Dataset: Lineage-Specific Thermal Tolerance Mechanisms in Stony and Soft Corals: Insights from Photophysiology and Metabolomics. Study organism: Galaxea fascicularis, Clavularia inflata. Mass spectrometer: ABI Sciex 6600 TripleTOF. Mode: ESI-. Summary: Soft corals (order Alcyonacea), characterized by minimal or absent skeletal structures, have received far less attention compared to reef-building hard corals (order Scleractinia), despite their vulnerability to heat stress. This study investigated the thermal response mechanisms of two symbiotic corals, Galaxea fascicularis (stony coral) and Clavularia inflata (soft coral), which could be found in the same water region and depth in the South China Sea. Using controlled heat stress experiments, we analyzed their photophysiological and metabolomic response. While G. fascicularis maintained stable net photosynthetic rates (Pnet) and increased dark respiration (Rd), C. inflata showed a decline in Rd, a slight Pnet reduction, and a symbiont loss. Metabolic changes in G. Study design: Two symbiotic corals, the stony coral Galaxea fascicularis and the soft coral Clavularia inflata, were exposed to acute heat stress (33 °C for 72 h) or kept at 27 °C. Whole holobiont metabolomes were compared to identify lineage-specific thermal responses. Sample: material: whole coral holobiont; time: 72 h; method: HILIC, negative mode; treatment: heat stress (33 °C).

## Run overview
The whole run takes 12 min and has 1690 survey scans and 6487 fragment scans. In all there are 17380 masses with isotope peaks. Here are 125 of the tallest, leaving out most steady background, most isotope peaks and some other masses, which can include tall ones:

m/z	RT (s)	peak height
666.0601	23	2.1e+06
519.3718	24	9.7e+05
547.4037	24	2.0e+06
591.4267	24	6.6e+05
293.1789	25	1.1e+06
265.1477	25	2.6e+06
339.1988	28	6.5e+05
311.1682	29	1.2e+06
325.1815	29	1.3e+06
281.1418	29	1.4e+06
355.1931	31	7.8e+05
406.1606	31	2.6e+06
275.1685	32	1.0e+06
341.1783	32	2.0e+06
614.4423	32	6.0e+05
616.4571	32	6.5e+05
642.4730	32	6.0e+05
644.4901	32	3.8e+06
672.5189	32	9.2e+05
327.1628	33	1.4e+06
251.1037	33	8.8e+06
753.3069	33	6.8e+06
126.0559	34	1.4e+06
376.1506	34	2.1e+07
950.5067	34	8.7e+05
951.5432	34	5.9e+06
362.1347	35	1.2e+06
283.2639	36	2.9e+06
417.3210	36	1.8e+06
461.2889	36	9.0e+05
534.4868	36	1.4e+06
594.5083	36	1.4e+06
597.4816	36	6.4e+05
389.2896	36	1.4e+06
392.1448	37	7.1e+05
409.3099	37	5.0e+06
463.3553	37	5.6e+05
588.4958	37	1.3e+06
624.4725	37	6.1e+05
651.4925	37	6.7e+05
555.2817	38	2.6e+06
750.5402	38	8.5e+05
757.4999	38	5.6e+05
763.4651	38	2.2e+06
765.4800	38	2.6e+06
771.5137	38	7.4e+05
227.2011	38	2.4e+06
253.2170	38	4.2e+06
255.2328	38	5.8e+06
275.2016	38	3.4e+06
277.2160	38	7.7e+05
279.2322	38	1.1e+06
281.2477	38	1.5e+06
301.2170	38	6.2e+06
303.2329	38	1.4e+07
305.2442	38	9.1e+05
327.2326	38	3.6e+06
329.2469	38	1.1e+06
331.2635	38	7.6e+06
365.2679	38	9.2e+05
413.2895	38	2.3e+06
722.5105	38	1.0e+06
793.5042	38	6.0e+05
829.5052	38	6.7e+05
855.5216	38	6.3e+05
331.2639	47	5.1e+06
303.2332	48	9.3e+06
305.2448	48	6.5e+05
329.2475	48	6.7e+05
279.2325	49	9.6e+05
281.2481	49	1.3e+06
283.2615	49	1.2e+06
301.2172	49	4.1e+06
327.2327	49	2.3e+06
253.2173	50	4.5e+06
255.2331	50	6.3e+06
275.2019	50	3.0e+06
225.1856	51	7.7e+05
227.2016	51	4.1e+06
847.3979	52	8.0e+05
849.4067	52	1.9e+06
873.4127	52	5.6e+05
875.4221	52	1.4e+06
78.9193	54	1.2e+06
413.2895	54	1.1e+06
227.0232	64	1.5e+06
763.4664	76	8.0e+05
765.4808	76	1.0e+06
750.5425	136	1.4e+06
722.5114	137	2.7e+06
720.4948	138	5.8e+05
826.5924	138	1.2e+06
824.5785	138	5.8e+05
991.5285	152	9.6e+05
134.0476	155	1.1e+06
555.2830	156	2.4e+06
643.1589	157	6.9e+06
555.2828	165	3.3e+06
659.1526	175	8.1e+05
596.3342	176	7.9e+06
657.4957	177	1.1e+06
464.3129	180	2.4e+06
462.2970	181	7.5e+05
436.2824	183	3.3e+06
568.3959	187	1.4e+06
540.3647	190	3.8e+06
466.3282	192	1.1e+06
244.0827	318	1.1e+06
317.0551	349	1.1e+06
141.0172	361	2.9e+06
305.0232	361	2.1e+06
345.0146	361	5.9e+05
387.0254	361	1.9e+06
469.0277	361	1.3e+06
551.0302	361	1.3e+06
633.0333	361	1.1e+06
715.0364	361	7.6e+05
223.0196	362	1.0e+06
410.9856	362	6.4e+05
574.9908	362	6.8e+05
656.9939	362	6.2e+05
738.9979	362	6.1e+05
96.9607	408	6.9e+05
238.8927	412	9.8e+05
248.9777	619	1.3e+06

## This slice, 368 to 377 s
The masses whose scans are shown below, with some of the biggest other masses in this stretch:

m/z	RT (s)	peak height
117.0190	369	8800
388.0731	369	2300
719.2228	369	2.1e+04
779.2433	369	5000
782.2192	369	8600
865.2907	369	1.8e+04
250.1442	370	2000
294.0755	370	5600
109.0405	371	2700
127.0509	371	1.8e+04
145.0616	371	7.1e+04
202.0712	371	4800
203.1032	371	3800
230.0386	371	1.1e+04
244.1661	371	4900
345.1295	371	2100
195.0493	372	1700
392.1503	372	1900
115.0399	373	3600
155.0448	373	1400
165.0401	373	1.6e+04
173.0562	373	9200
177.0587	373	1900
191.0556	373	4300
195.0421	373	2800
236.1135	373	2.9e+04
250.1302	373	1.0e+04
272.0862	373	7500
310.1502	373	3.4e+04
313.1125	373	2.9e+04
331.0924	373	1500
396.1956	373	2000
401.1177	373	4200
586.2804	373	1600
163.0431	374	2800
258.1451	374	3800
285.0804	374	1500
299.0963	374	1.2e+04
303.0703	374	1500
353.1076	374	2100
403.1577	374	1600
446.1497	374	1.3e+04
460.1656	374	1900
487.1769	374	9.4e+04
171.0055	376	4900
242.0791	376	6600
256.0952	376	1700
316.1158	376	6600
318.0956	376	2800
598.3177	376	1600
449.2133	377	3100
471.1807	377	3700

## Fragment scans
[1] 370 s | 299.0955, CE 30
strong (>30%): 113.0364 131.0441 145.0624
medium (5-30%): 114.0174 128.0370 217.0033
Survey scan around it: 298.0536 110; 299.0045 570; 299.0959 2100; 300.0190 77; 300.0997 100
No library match. Ranked ion formulas (unconfirmed): C11H15N4O6- 0.09.

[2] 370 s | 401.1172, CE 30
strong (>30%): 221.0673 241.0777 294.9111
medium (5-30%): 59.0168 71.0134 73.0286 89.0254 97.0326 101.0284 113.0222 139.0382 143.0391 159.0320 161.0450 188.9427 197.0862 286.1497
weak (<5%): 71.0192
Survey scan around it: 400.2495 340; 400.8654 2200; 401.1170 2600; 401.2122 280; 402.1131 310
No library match. Formula: undetermined. Small ions: 73.0286 C3H5O2-, 71.0134 C3H3O2-.

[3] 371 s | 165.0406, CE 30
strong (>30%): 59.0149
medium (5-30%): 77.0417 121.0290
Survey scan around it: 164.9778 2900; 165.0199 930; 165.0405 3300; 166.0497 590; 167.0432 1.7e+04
Composition C5H9O6-; not identified further. The spectrum may be mixed.
Assigned peaks: 59.0149: C2H3O2-
Structure candidates, most likely first: Xylonic acid, O=C(O)C(O)C(O)C(O)CO as [M-H]-: 0.08 | Xylan,Birch, OC1OC(O)C(O)C(O)C1O as [M-H]-: 0.05 | Glycolaldehyde dimer, OC1COC(O)CO1 as [M+HCOO]-: 0.03 | something else: 0.84

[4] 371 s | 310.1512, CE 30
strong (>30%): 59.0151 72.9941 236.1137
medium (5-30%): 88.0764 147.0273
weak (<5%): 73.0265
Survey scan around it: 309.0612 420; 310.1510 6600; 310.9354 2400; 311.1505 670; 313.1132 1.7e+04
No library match. Formula: undetermined. Small ions: 88.0764 C4H10NO-, 72.9941 C2HO3-, 59.0151 C2H3O2-.

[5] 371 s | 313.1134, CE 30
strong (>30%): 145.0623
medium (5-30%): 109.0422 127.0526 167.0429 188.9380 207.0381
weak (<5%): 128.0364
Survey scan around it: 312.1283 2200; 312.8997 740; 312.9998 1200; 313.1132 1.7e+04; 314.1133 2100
Tentative composition C12H17N4O6-.
Assigned peaks: 207.0381: C4H7N4O6- | 145.0623: C5H9N2O3- | 128.0364: C5H6NO3- | 127.0526: C5H7N2O2- | 109.0422: C5H5N2O-

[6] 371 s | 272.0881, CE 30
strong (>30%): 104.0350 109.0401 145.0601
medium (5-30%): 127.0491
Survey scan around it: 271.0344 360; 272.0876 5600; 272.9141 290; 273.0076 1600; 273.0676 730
Tentative composition C9H19ClNO6-. This ion alone may not settle the call.

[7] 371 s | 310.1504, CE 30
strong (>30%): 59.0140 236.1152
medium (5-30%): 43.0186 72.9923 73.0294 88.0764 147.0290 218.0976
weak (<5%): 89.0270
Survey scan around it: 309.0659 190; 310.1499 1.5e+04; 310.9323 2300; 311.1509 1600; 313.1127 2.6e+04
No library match. Ranked ion formulas (unconfirmed): C12H24NO8- 0.88. If C12H24NO8-: peaks explained: 236.1152 C9H18NO6-, 147.0290 C5H7O5-, 88.0764 C4H10NO-, 73.0294 C3H5O2-, 72.9923 C2HO3-, 59.0140 C2H3O2-, 43.0186 C2H3O-.

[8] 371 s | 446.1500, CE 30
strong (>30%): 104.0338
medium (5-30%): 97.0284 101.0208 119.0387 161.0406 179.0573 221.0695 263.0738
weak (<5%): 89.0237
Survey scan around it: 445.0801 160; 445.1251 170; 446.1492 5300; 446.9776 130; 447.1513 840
Tentative composition C15H28NO14-.
Assigned peaks: 263.0738: C10H15O8- | 179.0573: C6H11O6- | 104.0338: C3H6NO3- | 97.0284: C5H5O2-

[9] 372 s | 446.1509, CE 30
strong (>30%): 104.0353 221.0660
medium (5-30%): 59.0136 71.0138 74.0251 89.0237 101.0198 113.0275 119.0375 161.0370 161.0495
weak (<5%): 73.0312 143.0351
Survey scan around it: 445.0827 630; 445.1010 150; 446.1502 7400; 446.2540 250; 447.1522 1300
Tentative composition C15H28NO14-.
Assigned peaks: 221.0660: C8H13O7- | 104.0353: C3H6NO3- | 89.0237: C3H5O3- | 74.0251: C2H4NO2- | 73.0312: C3H5O2- | 71.0138: C3H3O2- | 59.0136: C2H3O2-

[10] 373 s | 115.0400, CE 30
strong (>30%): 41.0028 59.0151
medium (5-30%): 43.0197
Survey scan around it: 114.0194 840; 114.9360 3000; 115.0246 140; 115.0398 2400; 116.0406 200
Tentative composition C5H7O3-. This ion alone may not settle the call. The spectrum may be mixed.
Assigned peaks: 59.0151: C2H3O2- loss of C3H4O | 43.0197: C2H3O- loss of C3H4O2 | 41.0028: C2HO- loss of C3H6O2

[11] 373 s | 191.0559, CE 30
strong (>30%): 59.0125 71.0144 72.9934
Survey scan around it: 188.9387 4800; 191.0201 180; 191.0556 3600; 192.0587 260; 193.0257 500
C7H11O6-; most likely C7H12O6 as [M-H]-. No structure assigned.
Assigned peaks: 72.9934: C2HO3- | 71.0144: C3H3O2- | 59.0125: C2H3O2-
Structure candidates for C7H12O6 [M-H]-, most likely first: 5-(hydroxymethyl)-6,8-dioxabicyclo[3.2.1]octane-2,3,4-triol, OCC12OCC(O1)C(O)C(O)C2O: 0.26 | 1-(hydroxymethyl)-6,8-dioxabicyclo[3.2.1]octane-2,3,4-triol, OCC12COC(O1)C(O)C(O)C2O: 0.05 | 2-hydroxy-4-(2-methoxyethoxy)-4-oxobutanoic acid, COCCOC(=O)CC(O)C(=O)O: 0.03 | something else: 0.66

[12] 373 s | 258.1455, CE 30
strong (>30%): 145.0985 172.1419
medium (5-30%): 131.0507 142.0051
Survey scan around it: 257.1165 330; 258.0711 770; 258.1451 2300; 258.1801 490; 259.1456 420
Tentative composition C11H20N3O4-. A better scan would help confirm this.

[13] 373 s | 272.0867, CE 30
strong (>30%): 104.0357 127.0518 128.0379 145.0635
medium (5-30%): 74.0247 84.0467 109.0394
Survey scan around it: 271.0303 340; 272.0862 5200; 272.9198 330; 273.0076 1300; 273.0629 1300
Tentative composition C9H19ClNO6-. This ion alone may not settle the call. Some main peaks are unassigned, so the spectrum may be mixed.

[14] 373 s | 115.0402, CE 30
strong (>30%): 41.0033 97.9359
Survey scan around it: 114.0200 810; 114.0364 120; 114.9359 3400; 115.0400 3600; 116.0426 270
Tentative composition C5H7O3-. A better scan would help confirm this.
Assigned peaks: 41.0033: C2HO- loss of C3H6O2

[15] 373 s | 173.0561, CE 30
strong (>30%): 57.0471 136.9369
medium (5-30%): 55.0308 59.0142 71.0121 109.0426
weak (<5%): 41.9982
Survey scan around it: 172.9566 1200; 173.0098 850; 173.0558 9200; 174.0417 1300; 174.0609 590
Tentative composition C6H9N2O4-. This ion alone may not settle the call. Some main peaks are unassigned, so the spectrum may be mixed.

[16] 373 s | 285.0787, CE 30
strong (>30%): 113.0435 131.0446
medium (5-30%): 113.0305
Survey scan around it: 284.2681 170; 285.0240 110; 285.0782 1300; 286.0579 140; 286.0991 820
Tentative composition C9H17O10-. This ion alone may not settle the call. Some main peaks are unassigned, so the spectrum may be mixed.

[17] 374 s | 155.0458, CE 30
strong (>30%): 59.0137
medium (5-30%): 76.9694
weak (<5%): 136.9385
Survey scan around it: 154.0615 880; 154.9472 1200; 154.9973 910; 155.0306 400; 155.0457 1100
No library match. Ranked ion formulas (unconfirmed): C6H7N2O3- 0.26; C5H12ClO3- 0.15; C4H12O4P- 0.10. Small ions: 59.0137 C2H3O2-. The spectrum may be mixed.

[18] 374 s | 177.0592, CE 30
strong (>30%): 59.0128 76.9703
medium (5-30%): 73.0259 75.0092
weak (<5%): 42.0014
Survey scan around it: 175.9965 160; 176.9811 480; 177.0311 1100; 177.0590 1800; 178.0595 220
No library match. Ranked ion formulas (unconfirmed): C7H13O3S- 0.63. If right, neutral C7H14O3S, [M-H]-. If C7H13O3S-: assigned ions: 76.9703 CHO2S-, 75.0092 C2H3O3-, 59.0128 C2H3O2-.

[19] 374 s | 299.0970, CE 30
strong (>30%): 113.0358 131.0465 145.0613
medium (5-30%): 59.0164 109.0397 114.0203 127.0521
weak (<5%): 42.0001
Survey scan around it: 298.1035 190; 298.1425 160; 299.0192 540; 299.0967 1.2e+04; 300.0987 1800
Tentative composition C10H19O10-. This ion alone may not settle the call. Some main peaks are unassigned, so the spectrum may be mixed.

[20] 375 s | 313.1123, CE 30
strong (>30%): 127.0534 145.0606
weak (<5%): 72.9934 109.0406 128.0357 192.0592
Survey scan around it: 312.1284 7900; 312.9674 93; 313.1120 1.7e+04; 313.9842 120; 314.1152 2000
Tentative composition C12H17N4O6-.
Assigned peaks: 145.0606: C5H9N2O3- | 128.0357: C5H6NO3- | 127.0534: C10H7-

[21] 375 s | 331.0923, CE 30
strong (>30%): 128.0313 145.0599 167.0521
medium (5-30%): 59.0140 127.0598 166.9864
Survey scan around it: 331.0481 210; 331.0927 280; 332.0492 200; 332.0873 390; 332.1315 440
Tentative composition C11H15N4O8-. This ion alone may not settle the call. The spectrum may be mixed.
Assigned peaks: 145.0599: C5H9N2O3- | 59.0140: C2H3O2-

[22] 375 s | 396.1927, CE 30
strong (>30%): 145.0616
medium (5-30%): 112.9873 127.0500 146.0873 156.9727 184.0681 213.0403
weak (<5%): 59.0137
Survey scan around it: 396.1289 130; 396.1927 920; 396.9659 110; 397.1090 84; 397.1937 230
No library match. Ranked ion formulas (unconfirmed): C19H30N3O4S- 0.08.

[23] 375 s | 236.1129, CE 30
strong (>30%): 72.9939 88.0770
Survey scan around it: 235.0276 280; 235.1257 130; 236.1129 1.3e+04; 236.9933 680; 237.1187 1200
Tentative composition C9H18NO6-. A better scan would help confirm this.
Assigned peaks: 88.0770: C4H10NO- | 72.9939: C2HO3-

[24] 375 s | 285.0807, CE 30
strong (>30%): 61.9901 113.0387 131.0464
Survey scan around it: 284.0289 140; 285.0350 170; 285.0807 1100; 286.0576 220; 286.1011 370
Tentative composition C10H13N4O6-. A better scan would help confirm this.
Assigned peaks: 131.0464: C4H7N2O3-

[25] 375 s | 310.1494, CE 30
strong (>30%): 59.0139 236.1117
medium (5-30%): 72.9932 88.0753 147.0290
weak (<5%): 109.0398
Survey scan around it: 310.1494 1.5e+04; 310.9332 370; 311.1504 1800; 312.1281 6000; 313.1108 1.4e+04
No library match. Ranked ion formulas (unconfirmed): C12H24NO8- 0.86; C16H24NO3S- 0.13. If C12H24NO8-: assigned ions: 236.1117 C9H18NO6-, 147.0290 C5H7O5-, 88.0753 C4H10NO-, 72.9932 C2HO3-, 59.0139 C2H3O2-.

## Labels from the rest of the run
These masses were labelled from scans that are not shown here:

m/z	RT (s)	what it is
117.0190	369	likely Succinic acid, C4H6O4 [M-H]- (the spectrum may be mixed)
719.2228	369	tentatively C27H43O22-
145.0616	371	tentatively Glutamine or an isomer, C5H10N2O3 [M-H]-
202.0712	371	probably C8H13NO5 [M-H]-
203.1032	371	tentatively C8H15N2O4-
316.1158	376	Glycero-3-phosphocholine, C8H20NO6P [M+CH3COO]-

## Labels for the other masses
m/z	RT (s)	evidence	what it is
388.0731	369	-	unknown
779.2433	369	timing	probably [M+CH3COO]- of the molecule that gives 719.2228 (tentatively C27H44O22)
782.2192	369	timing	probably [M+NO3]- of the molecule that gives 719.2228 (tentatively C27H44O22)
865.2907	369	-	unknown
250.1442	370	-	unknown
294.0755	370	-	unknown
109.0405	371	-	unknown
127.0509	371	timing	probably [M-H-H2O]- of the molecule that gives 145.0616 (tentatively Glutamine or an isomer)
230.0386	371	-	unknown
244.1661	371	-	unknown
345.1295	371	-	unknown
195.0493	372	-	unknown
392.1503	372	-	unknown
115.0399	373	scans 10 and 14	tentatively C5H7O3- (the spectrum may be mixed)
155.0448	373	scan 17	unknown
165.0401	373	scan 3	C5H9O6- (the spectrum may be mixed)
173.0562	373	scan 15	tentatively C6H9N2O4- (the spectrum may be mixed)
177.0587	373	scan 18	unknown
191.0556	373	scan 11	probably C7H12O6 [M-H]-
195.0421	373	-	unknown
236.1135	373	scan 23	tentatively C9H18NO6-
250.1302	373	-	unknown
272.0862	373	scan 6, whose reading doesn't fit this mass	unknown
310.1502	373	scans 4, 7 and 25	unknown
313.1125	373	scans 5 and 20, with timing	tentatively C12H17N4O6-, though it may just be [2M+Na-2H]- of the molecule that gives 145.0616 (tentatively Glutamine or an isomer)
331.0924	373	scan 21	tentatively C11H15N4O8- (the spectrum may be mixed)
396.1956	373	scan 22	unknown
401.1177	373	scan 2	unknown
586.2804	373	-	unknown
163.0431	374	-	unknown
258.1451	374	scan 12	tentatively C11H20N3O4-
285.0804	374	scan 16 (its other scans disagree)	tentatively C9H17O10- (the spectrum may be mixed)
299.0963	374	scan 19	tentatively C10H19O10- (the spectrum may be mixed)
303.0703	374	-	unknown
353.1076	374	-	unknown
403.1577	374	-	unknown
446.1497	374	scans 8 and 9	tentatively C15H28NO14-
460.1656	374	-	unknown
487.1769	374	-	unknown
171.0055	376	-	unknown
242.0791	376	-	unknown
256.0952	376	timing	probably [M-H]- of the molecule that gives 316.1158 (Glycero-3-phosphocholine)
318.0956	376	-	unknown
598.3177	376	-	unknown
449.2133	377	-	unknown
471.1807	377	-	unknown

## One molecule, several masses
- At 369 s, 3 masses probably come from one molecule, C27H44O22: 719.2228 [M-H]-, 779.2433 [M+CH3COO]- and 782.2192 [M+NO3]-.
- At 371 s, 2 masses probably come from one molecule, tentatively Glutamine or an isomer (C5H10N2O3): 145.0616 [M-H]- and 127.0509 [M-H-H2O]-.
- At 376 s, 2 masses probably come from one molecule, Glycero-3-phosphocholine (C8H20NO6P): 316.1158 [M+CH3COO]- and 256.0952 [M-H]-.